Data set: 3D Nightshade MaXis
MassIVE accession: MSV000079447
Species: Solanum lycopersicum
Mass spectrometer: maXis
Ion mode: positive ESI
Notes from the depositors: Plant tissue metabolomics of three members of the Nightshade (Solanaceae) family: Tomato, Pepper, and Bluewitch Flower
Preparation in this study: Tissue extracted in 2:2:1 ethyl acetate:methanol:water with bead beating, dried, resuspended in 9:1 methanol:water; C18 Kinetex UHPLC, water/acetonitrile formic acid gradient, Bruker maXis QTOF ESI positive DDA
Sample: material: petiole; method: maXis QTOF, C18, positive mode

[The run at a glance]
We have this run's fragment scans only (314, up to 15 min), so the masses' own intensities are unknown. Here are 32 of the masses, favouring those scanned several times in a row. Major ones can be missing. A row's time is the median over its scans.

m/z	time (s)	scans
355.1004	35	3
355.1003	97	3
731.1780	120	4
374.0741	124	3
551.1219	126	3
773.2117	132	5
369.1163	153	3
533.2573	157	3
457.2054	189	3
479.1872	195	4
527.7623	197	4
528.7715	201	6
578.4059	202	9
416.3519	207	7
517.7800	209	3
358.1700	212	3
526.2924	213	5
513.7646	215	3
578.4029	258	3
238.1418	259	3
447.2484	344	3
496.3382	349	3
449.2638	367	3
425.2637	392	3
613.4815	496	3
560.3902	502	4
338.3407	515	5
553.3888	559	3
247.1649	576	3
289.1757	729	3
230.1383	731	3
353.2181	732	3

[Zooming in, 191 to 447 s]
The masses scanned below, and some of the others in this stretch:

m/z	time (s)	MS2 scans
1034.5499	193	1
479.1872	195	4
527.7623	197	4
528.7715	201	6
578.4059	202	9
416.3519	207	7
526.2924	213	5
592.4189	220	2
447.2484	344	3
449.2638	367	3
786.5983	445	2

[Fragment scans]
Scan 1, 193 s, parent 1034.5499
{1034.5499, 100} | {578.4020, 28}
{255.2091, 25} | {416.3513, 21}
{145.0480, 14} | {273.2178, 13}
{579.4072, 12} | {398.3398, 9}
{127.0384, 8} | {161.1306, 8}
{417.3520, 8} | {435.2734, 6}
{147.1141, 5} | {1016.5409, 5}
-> The ion is C50H84NO21+. Estimated probability 1.00.
Peak assignments: 127.0384: C6H7O3+ | 145.0480: C6H9O4+ | 161.1306: C12H17+ | 255.2091: C19H27+ | 273.2178: C19H29O+ | 398.3398: C27H44NO+ | 435.2734: C28H37NO3+• | 578.4020: C33H56NO7+ | 1034.5499: C50H84NO21+ (precursor)

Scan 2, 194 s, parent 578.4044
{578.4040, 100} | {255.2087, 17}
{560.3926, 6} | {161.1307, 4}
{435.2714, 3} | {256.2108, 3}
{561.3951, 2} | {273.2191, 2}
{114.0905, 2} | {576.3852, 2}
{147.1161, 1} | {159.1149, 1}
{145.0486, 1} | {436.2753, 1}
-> The ion is C33H56NO7+. Estimated probability 1.00.
Peak assignments: 114.0905: C6H12NO+ | 145.0486: C6H9O4+ | 147.1161: C11H15+ | 159.1149: C12H15+ | 161.1307: C12H17+ | 255.2087: C19H27+ | 273.2191: C19H29O+ | 435.2714: C25H39O6+ loss of C8H17NO | 560.3926: C33H54NO6+ loss of H2O | 578.4040: C33H56NO7+ (precursor)

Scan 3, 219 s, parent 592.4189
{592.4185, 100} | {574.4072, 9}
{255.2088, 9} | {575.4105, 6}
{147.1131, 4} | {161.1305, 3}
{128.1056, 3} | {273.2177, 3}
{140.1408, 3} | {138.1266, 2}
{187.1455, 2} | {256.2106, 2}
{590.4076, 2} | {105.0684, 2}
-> C34H58NO7+; most likely C34H57NO7 as [M+H]+. No structure assigned. Estimated probability 0.90.
Possible structures for C34H57NO7 [M+H]+ (probability): CC1CCC2(OC3CC4C5CCC6CC(OC7OC(CO)C(O)C(O)C7O)CCC6(C)C5CCC4(C)C3C2C)N(C)C1 (in silico) 0.18 | none of these 0.82
Peak assignments: 105.0684: C8H9+ | 128.1056: C7H14NO+ | 138.1266: C9H16N+ | 161.1305: C12H17+ | 187.1455: C14H19+ | 255.2088: C19H27+ | 273.2177: C19H29O+ | 574.4072: C34H56NO6+ loss of H2O | 575.4105: C34H57NO6+• | 592.4185: C34H58NO7+ (precursor)

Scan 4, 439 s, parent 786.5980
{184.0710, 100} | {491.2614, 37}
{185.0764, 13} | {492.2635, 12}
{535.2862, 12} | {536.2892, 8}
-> Lipid: PC 36:2 (C44H84NO8P, [M+H]+).
Peak assignments: 184.0710: C5H15NO4P+ | 491.2614: C23H42NO8P+•

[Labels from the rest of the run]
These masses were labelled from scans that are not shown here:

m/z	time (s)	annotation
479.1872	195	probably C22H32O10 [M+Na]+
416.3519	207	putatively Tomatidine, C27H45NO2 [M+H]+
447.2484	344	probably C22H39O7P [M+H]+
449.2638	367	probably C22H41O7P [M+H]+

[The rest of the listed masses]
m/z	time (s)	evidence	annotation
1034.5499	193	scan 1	C50H84NO21+
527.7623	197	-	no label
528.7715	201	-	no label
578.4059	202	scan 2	C33H56NO7+
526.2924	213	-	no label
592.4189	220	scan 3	probably C34H57NO7 [M+H]+
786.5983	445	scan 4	PC 36:2, C44H84NO8P [M+H]+